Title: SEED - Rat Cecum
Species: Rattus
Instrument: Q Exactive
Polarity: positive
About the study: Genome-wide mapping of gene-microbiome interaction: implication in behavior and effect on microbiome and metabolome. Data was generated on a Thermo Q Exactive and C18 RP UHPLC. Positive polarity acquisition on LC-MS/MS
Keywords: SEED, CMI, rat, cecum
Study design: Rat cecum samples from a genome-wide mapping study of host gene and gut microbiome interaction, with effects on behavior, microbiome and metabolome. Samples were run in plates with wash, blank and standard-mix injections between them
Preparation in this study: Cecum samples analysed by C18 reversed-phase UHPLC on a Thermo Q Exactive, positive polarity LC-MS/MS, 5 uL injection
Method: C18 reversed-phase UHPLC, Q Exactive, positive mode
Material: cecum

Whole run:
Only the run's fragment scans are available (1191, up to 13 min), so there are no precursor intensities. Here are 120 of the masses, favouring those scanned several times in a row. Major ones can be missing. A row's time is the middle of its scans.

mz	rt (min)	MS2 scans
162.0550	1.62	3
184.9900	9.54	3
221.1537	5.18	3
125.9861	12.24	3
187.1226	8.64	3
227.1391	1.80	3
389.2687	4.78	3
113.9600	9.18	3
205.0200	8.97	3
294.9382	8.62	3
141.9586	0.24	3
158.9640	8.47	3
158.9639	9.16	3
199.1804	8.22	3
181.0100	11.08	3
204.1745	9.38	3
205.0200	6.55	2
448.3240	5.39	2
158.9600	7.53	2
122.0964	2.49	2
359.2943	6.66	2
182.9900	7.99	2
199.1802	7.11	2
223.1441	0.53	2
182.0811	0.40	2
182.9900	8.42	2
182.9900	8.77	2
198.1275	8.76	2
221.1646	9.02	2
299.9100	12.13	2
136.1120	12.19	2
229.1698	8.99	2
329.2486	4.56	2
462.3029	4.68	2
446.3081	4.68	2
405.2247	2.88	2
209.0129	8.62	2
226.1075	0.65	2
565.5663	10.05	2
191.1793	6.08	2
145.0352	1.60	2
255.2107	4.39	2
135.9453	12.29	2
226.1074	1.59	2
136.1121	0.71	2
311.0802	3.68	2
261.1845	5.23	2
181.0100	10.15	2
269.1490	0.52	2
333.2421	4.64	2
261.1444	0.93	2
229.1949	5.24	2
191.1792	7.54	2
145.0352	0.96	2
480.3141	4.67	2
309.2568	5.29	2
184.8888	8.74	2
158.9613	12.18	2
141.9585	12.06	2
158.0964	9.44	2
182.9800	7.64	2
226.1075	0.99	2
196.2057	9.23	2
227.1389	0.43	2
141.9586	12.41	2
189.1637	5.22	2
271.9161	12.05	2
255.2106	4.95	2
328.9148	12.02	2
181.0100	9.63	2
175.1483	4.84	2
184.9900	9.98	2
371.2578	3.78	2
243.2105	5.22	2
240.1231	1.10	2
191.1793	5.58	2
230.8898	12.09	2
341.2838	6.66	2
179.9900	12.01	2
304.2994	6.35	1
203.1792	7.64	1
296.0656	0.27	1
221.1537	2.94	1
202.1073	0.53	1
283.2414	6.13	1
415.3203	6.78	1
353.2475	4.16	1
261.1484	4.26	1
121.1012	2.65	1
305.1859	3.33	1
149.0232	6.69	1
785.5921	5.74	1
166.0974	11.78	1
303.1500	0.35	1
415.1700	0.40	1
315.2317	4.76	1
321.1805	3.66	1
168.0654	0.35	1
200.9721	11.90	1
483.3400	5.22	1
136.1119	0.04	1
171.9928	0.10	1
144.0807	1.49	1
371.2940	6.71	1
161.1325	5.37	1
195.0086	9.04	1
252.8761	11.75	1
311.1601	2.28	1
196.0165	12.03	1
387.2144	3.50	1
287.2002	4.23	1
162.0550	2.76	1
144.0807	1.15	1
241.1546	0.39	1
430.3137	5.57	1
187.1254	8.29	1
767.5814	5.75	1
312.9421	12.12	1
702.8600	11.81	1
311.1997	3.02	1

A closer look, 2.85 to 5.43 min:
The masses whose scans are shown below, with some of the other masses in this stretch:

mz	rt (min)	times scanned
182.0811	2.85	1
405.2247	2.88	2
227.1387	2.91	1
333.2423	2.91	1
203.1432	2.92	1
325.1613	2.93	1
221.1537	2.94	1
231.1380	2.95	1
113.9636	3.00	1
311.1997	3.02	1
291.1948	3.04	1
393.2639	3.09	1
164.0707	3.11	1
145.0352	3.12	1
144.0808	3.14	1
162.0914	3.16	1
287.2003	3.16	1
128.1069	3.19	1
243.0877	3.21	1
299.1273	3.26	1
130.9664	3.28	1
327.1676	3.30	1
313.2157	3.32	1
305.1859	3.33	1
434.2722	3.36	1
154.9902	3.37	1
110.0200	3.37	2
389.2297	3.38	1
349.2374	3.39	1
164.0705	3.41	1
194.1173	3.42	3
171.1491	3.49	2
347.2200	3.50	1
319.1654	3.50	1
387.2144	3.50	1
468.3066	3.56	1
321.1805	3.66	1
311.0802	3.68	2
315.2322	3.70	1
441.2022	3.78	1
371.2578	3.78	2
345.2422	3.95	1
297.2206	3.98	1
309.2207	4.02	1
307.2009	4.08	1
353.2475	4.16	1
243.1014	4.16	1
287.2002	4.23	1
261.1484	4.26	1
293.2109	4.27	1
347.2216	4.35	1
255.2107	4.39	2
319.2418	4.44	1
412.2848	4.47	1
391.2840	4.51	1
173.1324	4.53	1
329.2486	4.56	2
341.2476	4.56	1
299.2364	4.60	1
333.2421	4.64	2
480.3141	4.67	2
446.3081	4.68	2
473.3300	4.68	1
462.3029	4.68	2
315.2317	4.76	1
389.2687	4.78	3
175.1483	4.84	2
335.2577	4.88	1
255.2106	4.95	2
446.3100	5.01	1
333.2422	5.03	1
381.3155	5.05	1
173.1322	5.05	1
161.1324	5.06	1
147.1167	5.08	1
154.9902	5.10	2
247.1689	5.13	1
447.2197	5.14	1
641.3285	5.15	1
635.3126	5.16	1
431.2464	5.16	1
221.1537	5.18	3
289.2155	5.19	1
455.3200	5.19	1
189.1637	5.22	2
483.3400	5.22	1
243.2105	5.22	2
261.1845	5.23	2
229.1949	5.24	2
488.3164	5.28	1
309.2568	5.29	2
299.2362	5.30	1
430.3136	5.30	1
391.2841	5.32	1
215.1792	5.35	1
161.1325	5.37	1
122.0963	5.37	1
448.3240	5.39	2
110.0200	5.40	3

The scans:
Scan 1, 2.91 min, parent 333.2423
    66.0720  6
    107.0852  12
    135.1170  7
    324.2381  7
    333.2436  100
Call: Likely formula C21H32O3 ([M+H]+, ion C21H33O3+). Estimated probability 0.72.
Structure candidates for C21H32O3 [M+H]+, most likely first:
- 11-Hydroxyhexahydrocannabinol, CCCCCc1cc(O)c2c(c1)OC(C)(C)C1CCC(CO)CC21 (33%)
- COC(=O)C1CCC2C3CCC4CC5OC5CC4(C)C3CCC12C (7%)
- COC(=O)OC1CCC2C3CCC4=CCCCC4(C)C3CCC12C (5%)
- other (55%)
Peak assignments:
- 107.0852: C8H11+
- 135.1170: C10H15+
- 333.2436: C21H33O3+ precursor

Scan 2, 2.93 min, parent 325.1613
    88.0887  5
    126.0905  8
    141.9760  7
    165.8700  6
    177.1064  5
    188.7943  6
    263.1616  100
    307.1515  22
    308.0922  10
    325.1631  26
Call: Ion formula C15H26NaO6+; adduct and structure open. This scan alone may not settle the call. Estimated probability 0.91.
Peak assignments:
- 263.1616: C14H24NaO3+
- 307.1515: C15H24NaO5+
- 325.1631: C15H26NaO6+ precursor

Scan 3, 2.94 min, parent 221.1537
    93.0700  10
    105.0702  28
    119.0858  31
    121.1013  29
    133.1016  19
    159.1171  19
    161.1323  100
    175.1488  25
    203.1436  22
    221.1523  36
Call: Likely formula C14H20O2 ([M+H]+, ion C14H21O2+). Estimated probability 0.82.
Peak assignments:
- 93.0700: C7H9+
- 105.0702: C8H9+
- 119.0858: C9H11+
- 121.1013: C9H13+
- 133.1016: C10H13+
- 159.1171: C12H15+
- 161.1323: C12H17+
- 175.1488: C13H19+
- 203.1436: C14H19O+
- 221.1523: C14H21O2+ precursor

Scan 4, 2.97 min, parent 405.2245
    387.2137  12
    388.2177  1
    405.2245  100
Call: Likely formula C21H34O6 ([M+Na]+, ion C21H34NaO6+). Estimated probability 0.98.
Structure candidates for C21H34O6 [M+Na]+, most likely first:
- Sarcostin, CC(O)C1(O)CCC2(O)C3(O)CC=C4CC(O)CCC4(C)C3CC(O)C12C (16%)
- CC(O)C1(O)CCC2(O)C3CC=C4CC(O)CCC4(C)C3C(O)C2(O)C1C (3%)
- other (81%)
Peak assignments:
- 387.2137: C21H32NaO5+
- 405.2245: C21H34NaO6+ precursor

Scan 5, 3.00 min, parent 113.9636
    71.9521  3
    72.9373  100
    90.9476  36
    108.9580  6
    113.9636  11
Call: Reads as iron adduct ion (FeC2H4NO+). Estimated probability 0.97.

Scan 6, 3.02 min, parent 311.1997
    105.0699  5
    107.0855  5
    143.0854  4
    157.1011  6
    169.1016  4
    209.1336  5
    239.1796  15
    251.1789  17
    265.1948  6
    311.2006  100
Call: Best ion formula, uncertain: C21H27O2+. This scan alone may not settle the call. Estimated probability 0.88.
Peak assignments:
- 105.0699: C8H9+
- 107.0855: C8H11+
- 143.0854: C11H11+
- 157.1011: C12H13+
- 169.1016: C13H13+
- 239.1796: C18H23+
- 251.1789: C19H23+
- 265.1948: C20H25+
- 311.2006: C21H27O2+ precursor

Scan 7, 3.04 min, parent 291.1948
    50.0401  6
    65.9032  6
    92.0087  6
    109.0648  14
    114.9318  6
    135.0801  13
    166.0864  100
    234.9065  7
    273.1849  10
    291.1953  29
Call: Best ion formula, uncertain: C18H27O3+. Much of the strong signal is not assigned to this ion.

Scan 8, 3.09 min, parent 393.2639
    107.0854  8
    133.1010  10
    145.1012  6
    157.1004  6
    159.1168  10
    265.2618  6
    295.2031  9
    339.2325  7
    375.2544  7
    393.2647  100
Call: Best ion formula, uncertain: C23H37O5+. This scan alone may not settle the call. Estimated probability 0.86.
Structure candidates for C23H36O5 [M+H]+, most likely first:
- 20,22-dihydrodigoxigenin, CC12CCC(O)CC1CCC1C2CC(O)C2(C)C(C3COC(=O)C3)CCC12O (17%)
- CC(CCC(=O)O)C1CCC2C3CCC4CC(O)CCC4(C)C3C(=O)C(O)C12 (7%)
- CC(CCC(=O)O)C1CCC2C(C=O)C(C3(C)CCC(O)CC3=O)CCC12C (3%)
- other (73%)
Peak assignments:
- 107.0854: C8H11+
- 133.1010: C10H13+
- 145.1012: C11H13+
- 157.1004: C12H13+
- 159.1168: C12H15+
- 339.2325: C23H31O2+
- 393.2647: C23H37O5+ precursor

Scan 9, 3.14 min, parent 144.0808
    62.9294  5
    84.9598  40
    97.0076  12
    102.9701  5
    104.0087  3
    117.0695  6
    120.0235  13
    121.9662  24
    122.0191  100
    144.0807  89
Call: Ion formula C10H10N+; adduct and structure open. Another ion of the same compound would help confirm this. Much of the strong signal is not assigned to this ion.

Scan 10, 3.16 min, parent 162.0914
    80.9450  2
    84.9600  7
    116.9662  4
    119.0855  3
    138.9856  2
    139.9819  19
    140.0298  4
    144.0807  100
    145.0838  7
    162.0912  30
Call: [M+H]+ of C10H11NO, probably Indole-3-ethanol, OCCc1c[nH]c2ccccc12. Estimated probability 0.73. Class: Indoles and derivatives.
Structure candidates for C10H11NO [M+H]+, most likely first:
- Indole-3-ethanol, OCCc1c[nH]c2ccccc12 (73%)
- other (27%)
Peak assignments:
- 144.0807: C10H10N+
- 162.0912: C10H12NO+ precursor

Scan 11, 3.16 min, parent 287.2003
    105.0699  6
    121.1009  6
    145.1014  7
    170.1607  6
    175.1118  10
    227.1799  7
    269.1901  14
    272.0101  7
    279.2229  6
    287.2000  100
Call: Likely formula C19H26O2 ([M+H]+, ion C19H27O2+). Estimated probability 0.70.
Structure candidates for C19H26O2 [M+H]+, most likely first:
- androst-5-ene-3,17-dione, CC12CCC3C(CC=C4CC(=O)CCC43C)C1CCC2=O (18%)
- CC12CCC3C(C4CC4C4=CCCCC43C)C1COC2=O (7%)
- 1 androstenedione, CC12CCC3C(CCC4CC(=O)C=CC43C)C1CCC2=O (6%)
- CC12CCC3C(C(=O)CC4=CCCCC43C)C1CCC2=O (5%)
- other (64%)
Peak assignments:
- 105.0699: C8H9+
- 121.1009: C9H13+
- 145.1014: C11H13+
- 175.1118: C12H15O+
- 227.1799: C17H23+
- 269.1901: C19H25O+
- 287.2000: C19H27O2+ precursor

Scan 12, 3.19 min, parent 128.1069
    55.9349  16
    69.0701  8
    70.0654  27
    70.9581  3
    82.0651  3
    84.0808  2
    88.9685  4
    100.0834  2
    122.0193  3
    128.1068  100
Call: Best ion formula, uncertain: C7H14NO+. Estimated probability 0.78.
Peak assignments:
- 69.0701: C5H9+
- 70.0654: C4H8N+
- 82.0651: C5H8N+
- 84.0808: C5H10N+
- 128.1068: C7H14NO+ precursor

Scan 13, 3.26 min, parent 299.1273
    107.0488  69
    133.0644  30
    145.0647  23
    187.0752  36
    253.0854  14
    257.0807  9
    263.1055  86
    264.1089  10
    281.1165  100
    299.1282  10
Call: [M+H]+ of C18H18O4; probably Enterolactone, O=C1OCC(Cc2cccc(O)c2)C1Cc1cccc(O)c1 or a near isomer. Estimated probability 0.70. Class: Furanoid lignans.
Structure candidates for C18H18O4 [M+H]+, most likely first:
- Enterolactone, O=C1OCC(Cc2cccc(O)c2)C1Cc1cccc(O)c1 (46%)
- 4,5-bis[(3-hydroxyphenyl)methyl]oxolan-3-one, O=C1COC(Cc2cccc(O)c2)C1Cc1cccc(O)c1 (4%)
- other (50%)
Peak assignments:
- 107.0488: C7H7O+
- 133.0644: C9H9O+
- 145.0647: C10H9O+
- 187.0752: C12H11O2+
- 253.0854: C16H13O3+
- 257.0807: C15H13O4+
- 281.1165: C18H17O3+
- 299.1282: C18H19O4+ precursor

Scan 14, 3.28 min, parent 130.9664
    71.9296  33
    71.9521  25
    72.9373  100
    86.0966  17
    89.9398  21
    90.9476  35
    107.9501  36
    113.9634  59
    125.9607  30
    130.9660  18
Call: Likely inorganic or metal-containing ion. Estimated probability 0.80.

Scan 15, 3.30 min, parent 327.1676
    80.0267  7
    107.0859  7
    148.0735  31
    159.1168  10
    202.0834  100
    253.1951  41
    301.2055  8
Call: Best ion formula, uncertain: C17H24N2NaO3+. Estimated probability 0.69.
Peak assignments:
- 107.0859: C8H11+
- 148.0735: C7H11NNaO+
- 159.1168: C12H15+
- 202.0834: C10H13NNaO2+

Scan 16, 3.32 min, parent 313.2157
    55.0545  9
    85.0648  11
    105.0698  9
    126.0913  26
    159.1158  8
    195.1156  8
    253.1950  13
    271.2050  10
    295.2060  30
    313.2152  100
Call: Likely formula C21H28O2 ([M+H]+, ion C21H29O2+). Estimated probability 0.81. Class: Steroids and steroid derivatives.
Structure candidates, most likely first:
- dydrogesterone, CC(=O)C1CCC2C3C=CC4=CC(=O)CCC4(C)C3CCC12C as [M+H]+ (34%)
- 6beta-hydroxyprogesterone, CC(=O)C1CCC2C3CC(O)C4=CC(=O)CCC4(C)C3CCC12C as [M+H-H2O]+ (7%)
- CC(=O)C1CCC2C3=CC=C4CC(O)CCC4(C)C3=CCC12C as [M+H]+ (6%)
- other (53%)
Peak assignments:
- 55.0545: C4H7+
- 85.0648: C5H9O+
- 105.0698: C8H9+
- 159.1158: C12H15+
- 253.1950: C19H25+
- 271.2050: C19H27O+
- 295.2060: C21H27O+
- 313.2152: C21H29O2+ precursor

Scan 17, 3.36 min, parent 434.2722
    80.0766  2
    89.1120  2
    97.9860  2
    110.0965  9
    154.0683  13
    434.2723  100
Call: Formula candidates: C25H40NO3S+, score 0.51. Top candidate: [M+H]+ of C25H39NO3S. Under C25H40NO3S+: assigned ions: 154.0683 C8H12NS+, 110.0965 C7H12N+. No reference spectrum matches.

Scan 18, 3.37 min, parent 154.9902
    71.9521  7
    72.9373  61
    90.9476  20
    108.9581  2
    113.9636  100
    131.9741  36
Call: Likely inorganic or metal-containing ion. Estimated probability 0.80.

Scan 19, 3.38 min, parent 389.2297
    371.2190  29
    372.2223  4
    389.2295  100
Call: [M+Na]+ of C21H34O5; best candidate, uncertain: Arbaprostil, CCCCCC(C)(O)C=CC1C(O)CC(=O)C1CC=CCCCC(=O)O. Estimated probability 0.65. Class: Fatty Acyls.
Structure candidates for C21H34O5 [M+Na]+, most likely first:
- Arbaprostil, CCCCCC(C)(O)C=CC1C(O)CC(=O)C1CC=CCCCC(=O)O (65%)
- Prostaglandin E2 methyl ester, CCCCCC(O)C=CC1C(O)CC(=O)C1CC=CCCCC(=O)OC (4%)
- CCCCCC(O)C=CC1C(CCCCCCC(=O)O)=C(C=O)CC1O (3%)
- other (28%)
Peak assignments:
- 371.2190: C21H32NaO4+
- 389.2295: C21H34NaO5+ precursor

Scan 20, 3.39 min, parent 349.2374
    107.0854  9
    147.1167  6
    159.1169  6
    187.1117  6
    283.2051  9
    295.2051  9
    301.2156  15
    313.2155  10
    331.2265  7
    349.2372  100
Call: [M+H]+ of C21H32O4; best candidate, uncertain: Alfadolone, CC12CC(=O)C3C(CCC4CC(O)CCC43C)C1CCC2C(=O)CO. Estimated probability 0.61. Class: Steroids and steroid derivatives.
Structure candidates for C21H32O4 [M+H]+, most likely first:
- Alfadolone, CC12CC(=O)C3C(CCC4CC(O)CCC43C)C1CCC2C(=O)CO (61%)
- CC(=O)C1(O)CCC2C3CCC4CC(O)CCC4(C)C3C(=O)CC21C (7%)
- CC12CCCCC1CCC1C2C2CC3(C(O)O2)C(C(=O)CO)CCC13 (5%)
- CC12CCC(O)CC1CCC1C2C(=O)CC2(C)C1CCC(=O)C2(C)O (4%)
- other (23%)
Peak assignments:
- 107.0854: C8H11+
- 147.1167: C11H15+
- 159.1169: C12H15+
- 187.1117: C13H15O+
- 283.2051: C20H27O+
- 295.2051: C21H27O+
- 301.2156: C20H29O2+
- 313.2155: C21H29O2+
- 331.2265: C21H31O3+
- 349.2372: C21H33O4+ precursor

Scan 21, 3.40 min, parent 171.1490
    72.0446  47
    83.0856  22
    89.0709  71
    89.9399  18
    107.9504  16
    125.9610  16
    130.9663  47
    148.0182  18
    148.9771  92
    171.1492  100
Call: Best ion formula, uncertain: C9H19N2O+.

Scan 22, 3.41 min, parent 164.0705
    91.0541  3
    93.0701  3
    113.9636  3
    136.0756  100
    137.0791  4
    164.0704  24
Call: Ion formula C9H10NO2+; adduct and structure open. This scan alone may not settle the call. Estimated probability 0.98.
Structure candidates for C9H11NO3 [M+H-H2O]+, most likely first:
- Tyrosine, NC(Cc1ccc(O)cc1)C(=O)O (27%)
- other (73%)
Peak assignments:
- 136.0756: C8H10NO+
- 164.0704: C9H10NO2+ precursor

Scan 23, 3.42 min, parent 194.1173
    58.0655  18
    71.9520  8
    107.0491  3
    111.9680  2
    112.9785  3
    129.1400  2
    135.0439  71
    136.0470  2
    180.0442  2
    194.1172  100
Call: Likely formula C11H16NO2 ([M]+, ion C11H16NO2+). This scan alone may not settle the call. Estimated probability 0.76.
Structure candidates for C11H16NO2 [M]+, most likely first:
- (4-carboxyphenyl)methyl-trimethylazanium, C[N+](C)(C)Cc1ccc(C(=O)O)cc1 (43%)
- (3-carboxyphenyl)methyl-trimethylazanium, C[N+](C)(C)Cc1cccc(C(=O)O)c1 (3%)
- other (54%)
Peak assignments:
- 58.0655: C3H8N+
- 107.0491: C7H7O+
- 135.0439: C8H7O2+
- 194.1172: C11H16NO2+ precursor

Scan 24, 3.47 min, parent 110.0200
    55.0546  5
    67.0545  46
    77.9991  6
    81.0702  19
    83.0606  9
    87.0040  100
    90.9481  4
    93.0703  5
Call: Likely inorganic or metal-containing ion. This scan alone may not settle the call. Estimated probability 0.90.

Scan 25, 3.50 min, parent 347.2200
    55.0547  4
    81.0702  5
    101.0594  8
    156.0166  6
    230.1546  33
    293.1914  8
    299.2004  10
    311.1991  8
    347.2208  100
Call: Best ion formula, uncertain: C21H31O4+.

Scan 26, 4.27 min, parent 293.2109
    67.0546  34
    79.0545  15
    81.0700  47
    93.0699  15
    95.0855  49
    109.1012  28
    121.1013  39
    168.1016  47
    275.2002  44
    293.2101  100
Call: Ion formula C18H29O3+; adduct and structure open. Estimated probability 1.00.
Peak assignments:
- 67.0546: C5H7+
- 79.0545: C6H7+
- 81.0700: C6H9+
- 93.0699: C7H9+
- 95.0855: C7H11+
- 109.1012: C8H13+
- 121.1013: C9H13+
- 275.2002: C18H27O2+
- 293.2101: C18H29O3+ precursor

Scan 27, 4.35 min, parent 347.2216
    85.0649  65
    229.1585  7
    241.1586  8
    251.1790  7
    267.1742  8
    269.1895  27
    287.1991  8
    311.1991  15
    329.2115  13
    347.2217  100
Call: Likely formula C21H30O4 ([M+H]+, ion C21H31O4+). Estimated probability 0.96. Class: Steroids and steroid derivatives.
Structure candidates for C21H30O4 [M+H]+, most likely first:
- CC(=O)C1CCC2C3=CC(=O)C4CC(O)CCC4(C)C3C(O)CC12C (11%)
- CC(=O)C1CCC2C3=CC(=O)C4CC(O)C(O)CC4(C)C3CCC12C (6%)
- CC(=O)C1CCC2C3C(=O)C=C4CC(O)CCC4(C)C3C(O)CC12C (5%)
- CC(=O)C1CCC2C3CC(O)C4=CC(=O)CC(O)C4(C)C3CCC12C (4%)
- other (74%)
Peak assignments:
- 85.0649: C5H9O+
- 229.1585: C16H21O+
- 241.1586: C17H21O+
- 251.1790: C19H23+
- 267.1742: C19H23O+
- 269.1895: C19H25O+
- 329.2115: C21H29O3+
- 347.2217: C21H31O4+ precursor

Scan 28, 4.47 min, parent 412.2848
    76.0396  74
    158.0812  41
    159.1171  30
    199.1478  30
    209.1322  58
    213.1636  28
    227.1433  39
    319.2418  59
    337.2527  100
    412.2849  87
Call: Ion formula C26H38NO3+; adduct and structure open. Estimated probability 0.99. Class: Steroids and steroid derivatives.
Peak assignments:
- 76.0396: C2H6NO2+
- 158.0812: C7H12NO3+
- 159.1171: C12H15+
- 199.1478: C15H19+
- 209.1322: C16H17+
- 213.1636: C16H21+
- 227.1433: C16H19O+
- 319.2418: C24H31+
- 337.2527: C24H33O+
- 412.2849: C26H38NO3+ precursor

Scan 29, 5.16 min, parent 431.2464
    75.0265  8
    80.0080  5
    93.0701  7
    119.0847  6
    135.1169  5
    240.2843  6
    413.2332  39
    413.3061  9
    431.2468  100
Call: Fragments with one fitting formula: 135.1169 C10H15+, 93.0701 C7H9+. No formula scored well. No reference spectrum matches.

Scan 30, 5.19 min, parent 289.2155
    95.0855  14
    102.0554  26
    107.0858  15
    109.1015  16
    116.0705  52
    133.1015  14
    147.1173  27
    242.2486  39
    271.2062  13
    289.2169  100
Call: Ion formula C19H29O2+; adduct and structure open.

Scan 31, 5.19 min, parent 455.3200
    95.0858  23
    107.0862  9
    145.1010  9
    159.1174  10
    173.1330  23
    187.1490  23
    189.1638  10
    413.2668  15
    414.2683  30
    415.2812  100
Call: Fragments with one fitting formula: 173.1330 C13H17+, 145.1010 C11H13+, 95.0858 C7H11+. No formula scored well. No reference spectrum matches.

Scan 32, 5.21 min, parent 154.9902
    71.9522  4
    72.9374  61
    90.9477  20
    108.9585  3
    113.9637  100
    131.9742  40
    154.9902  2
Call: Likely inorganic or metal-containing ion. Estimated probability 0.80.

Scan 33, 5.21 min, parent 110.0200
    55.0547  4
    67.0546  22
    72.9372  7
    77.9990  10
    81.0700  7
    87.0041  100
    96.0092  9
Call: Likely inorganic or metal-containing ion. This scan alone may not settle the call. Estimated probability 0.90.

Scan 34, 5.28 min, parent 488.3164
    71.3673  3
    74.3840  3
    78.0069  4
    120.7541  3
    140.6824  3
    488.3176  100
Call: Ion formula C27H47NNaO3S+; adduct and structure open. Another ion of the same compound would help confirm this.

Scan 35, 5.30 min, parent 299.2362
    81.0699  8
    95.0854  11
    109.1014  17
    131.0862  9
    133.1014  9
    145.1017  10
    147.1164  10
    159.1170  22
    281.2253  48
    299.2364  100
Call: Ion formula C21H31O+; adduct and structure open. Estimated probability 1.00. Class: Steroids and steroid derivatives.
Structure candidates, most likely first:
- 5beta-pregnan-3,20-dione, CC(=O)C1CCC2C3CCC4CC(=O)CCC4(C)C3CCC12C as [M+H-H2O]+ (46%)
- CC(=O)C1CCC2C3C=CC4=CCCCC4(C)C3CCC12C as [M+H]+ (11%)
- other (43%)
Peak assignments:
- 81.0699: C6H9+
- 95.0854: C7H11+
- 109.1014: C8H13+
- 131.0862: C10H11+
- 133.1014: C10H13+
- 145.1017: C11H13+
- 147.1164: C11H15+
- 159.1170: C12H15+
- 299.2364: C21H31O+ precursor

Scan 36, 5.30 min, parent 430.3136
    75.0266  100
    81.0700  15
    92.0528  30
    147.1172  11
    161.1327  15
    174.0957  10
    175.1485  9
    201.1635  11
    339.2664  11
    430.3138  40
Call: Likely formula C27H47NO3S ([M+H-2H2O]+, ion C27H44NOS+). Estimated probability 0.81.
Structure candidates for C27H47NO3S [M+H-2H2O]+, most likely first:
- CSCCNC(=O)CCC(C)C1CCC2C3C(O)CC4CC(O)CCC4(C)C3CCC12C (24%)
- CSCCNC(=O)CCC(C)C1CCC2C3CC(O)C4CC(O)CCC4(C)C3CCC12C (in silico) (11%)
- CSCCNC(=O)CCC(C)C1CCC2C3CCC4CC(O)CCC4(C)C3CC(O)C12C (4%)
- other (61%)
Peak assignments:
- 75.0266: C3H7S+
- 81.0700: C6H9+
- 92.0528: C3H10NS+
- 147.1172: C11H15+
- 161.1327: C12H17+
- 175.1485: C13H19+
- 201.1635: C15H21+
- 430.3138: C27H44NOS+ precursor

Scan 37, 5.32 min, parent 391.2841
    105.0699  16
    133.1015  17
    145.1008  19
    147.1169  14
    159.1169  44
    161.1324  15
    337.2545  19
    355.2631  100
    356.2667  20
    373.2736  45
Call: [M+H-H2O]+ of C24H40O5; probably cholic acid, CC(CCC(=O)O)C1CCC2C3C(O)CC4CC(O)CCC4(C)C3CC(O)C12C or a near isomer. Estimated probability 0.74. Class: Steroids and steroid derivatives.
Structure candidates, most likely first:
- cholic acid, CC(CCC(=O)O)C1CCC2C3C(O)CC4CC(O)CCC4(C)C3CC(O)C12C as [M+H-H2O]+ (35%)
- CC(CCC(=O)O)C1CCC2C3CCC4CC(O)CCC4(C)C34OC4CC12C as [M+H]+ (4%)
- 3beta-Hydroxy-11-oxo-5beta-cholan-24-oic Acid, CC(CCC(=O)O)C1CCC2C3CCC4CC(O)CCC4(C)C3C(=O)CC12C as [M+H]+ (4%)
- CC(CCC(=O)O)C1CCC2C3C(O)CC4CC(O)CCC4(C)C3C(O)CC12C as [M+H-H2O]+ (4%)
- 3alpha,12alpha,15alpha-Trihydroxy-5beta-cholan-24-oic Acid, CC(CCC(=O)O)C1CC(O)C2C3CCC4CC(O)CCC4(C)C3CC(O)C12C as [M+H-H2O]+ (4%)
- other (49%)
Peak assignments:
- 105.0699: C8H9+
- 133.1015: C10H13+
- 145.1008: C11H13+
- 147.1169: C11H15+
- 159.1169: C12H15+
- 161.1324: C12H17+
- 355.2631: C24H35O2+
- 373.2736: C24H37O3+

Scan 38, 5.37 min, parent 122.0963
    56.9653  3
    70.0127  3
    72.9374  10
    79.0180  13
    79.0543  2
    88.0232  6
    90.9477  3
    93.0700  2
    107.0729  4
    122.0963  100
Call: Likely formula C8H11N ([M+H]+, ion C8H12N+).

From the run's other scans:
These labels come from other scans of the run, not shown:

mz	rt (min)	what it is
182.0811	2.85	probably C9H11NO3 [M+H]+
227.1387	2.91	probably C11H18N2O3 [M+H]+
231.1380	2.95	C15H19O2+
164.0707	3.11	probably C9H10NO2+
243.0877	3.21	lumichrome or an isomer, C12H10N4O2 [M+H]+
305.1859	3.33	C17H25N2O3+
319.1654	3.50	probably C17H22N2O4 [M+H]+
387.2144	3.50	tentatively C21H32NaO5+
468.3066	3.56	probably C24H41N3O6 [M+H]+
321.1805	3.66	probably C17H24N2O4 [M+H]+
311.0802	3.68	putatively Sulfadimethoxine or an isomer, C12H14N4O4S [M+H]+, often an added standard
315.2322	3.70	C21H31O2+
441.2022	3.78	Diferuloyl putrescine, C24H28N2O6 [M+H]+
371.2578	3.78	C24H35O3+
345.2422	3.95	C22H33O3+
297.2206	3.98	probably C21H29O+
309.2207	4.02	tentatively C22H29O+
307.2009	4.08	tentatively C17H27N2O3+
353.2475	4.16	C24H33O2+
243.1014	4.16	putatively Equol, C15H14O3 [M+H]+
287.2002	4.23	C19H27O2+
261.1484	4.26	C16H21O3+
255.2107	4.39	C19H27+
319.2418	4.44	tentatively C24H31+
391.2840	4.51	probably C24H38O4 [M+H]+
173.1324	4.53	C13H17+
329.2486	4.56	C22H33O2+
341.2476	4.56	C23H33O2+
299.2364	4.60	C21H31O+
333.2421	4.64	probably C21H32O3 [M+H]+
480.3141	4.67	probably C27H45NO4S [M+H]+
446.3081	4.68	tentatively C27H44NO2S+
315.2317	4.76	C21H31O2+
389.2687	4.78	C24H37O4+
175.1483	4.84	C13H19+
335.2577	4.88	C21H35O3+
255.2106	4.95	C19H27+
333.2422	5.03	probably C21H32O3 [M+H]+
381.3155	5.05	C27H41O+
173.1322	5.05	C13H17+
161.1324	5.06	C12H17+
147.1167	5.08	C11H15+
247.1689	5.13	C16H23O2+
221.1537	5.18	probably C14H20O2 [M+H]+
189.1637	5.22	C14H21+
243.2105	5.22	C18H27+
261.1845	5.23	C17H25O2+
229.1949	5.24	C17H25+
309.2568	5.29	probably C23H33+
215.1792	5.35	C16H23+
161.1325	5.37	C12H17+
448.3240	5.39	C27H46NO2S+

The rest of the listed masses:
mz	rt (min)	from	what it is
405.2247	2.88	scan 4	probably C21H34O6 [M+Na]+
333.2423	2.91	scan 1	probably C21H32O3 [M+H]+
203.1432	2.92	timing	probably [M+H-H2O]+ of the molecule that gives 221.1537 (C14H20O2)
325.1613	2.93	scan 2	probably C15H26NaO6+
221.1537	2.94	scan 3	probably C14H20O2 [M+H]+
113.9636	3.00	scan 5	probably an iron adduct ion
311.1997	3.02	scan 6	tentatively C21H27O2+
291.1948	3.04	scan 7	tentatively C18H27O3+ (the spectrum may be mixed)
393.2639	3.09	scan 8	tentatively C23H37O5+
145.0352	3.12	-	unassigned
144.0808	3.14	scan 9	probably C10H10N+ (the spectrum may be mixed)
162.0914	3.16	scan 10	likely Indole-3-ethanol, C10H11NO [M+H]+
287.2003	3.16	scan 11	probably C19H26O2 [M+H]+
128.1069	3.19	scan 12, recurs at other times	tentatively C7H14NO+ (perhaps background, or a peak's tail)
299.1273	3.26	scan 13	likely Enterolactone or an isomer, C18H18O4 [M+H]+
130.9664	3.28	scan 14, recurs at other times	probably an inorganic or metal-containing ion (perhaps background, or a peak's tail)
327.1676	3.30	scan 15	tentatively C17H24N2NaO3+
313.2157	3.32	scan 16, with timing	probably [M+H-2H2O]+ of the molecule that gives 349.2374 (tentatively Alfadolone)
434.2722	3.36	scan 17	unassigned
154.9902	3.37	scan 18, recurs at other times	probably an inorganic or metal-containing ion (perhaps background, or a peak's tail)
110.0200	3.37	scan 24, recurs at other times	probably an inorganic or metal-containing ion (perhaps background, or a peak's tail)
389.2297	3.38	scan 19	tentatively Arbaprostil, C21H34O5 [M+Na]+
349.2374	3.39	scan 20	tentatively Alfadolone, C21H32O4 [M+H]+
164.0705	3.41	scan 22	probably C9H10NO2+
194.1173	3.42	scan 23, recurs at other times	probably C11H16NO2 [M]+ (perhaps background, or a peak's tail)
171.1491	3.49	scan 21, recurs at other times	tentatively C9H19N2O+ (perhaps background, or a peak's tail)
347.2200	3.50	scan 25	tentatively C21H31O4+
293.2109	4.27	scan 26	C18H29O3+
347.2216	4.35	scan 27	probably C21H30O4 [M+H]+
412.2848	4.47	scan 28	C26H38NO3+
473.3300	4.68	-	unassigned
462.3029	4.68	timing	probably [M+H-H2O]+ of the molecule that gives 480.3141 (C27H45NO4S)
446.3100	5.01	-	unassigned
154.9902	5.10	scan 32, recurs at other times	probably an inorganic or metal-containing ion (perhaps background, or a peak's tail)
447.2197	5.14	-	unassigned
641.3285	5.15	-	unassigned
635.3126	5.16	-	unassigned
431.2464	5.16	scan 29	unassigned
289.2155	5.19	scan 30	probably C19H29O2+
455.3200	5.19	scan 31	unassigned
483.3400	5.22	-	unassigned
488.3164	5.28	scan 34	probably C27H47NNaO3S+
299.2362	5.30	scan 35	C21H31O+
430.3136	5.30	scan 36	probably C27H47NO3S [M+H-2H2O]+
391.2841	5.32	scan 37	likely cholic acid or an isomer, C24H40O5 [M+H-H2O]+
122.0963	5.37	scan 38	probably C8H11N [M+H]+
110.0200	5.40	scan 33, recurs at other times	probably an inorganic or metal-containing ion (perhaps background, or a peak's tail)

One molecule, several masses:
- At 2.94 min, 2 masses probably come from one molecule, C14H20O2: 221.1537 [M+H]+ and 203.1432 [M+H-H2O]+.
- At 3.39 min, 2 masses probably come from one molecule, tentatively Alfadolone (C21H32O4): 349.2374 [M+H]+ and 313.2157 [M+H-2H2O]+.
- At 4.67 min, 2 masses probably come from one molecule, C27H45NO4S: 480.3141 [M+H]+ and 462.3029 [M+H-H2O]+.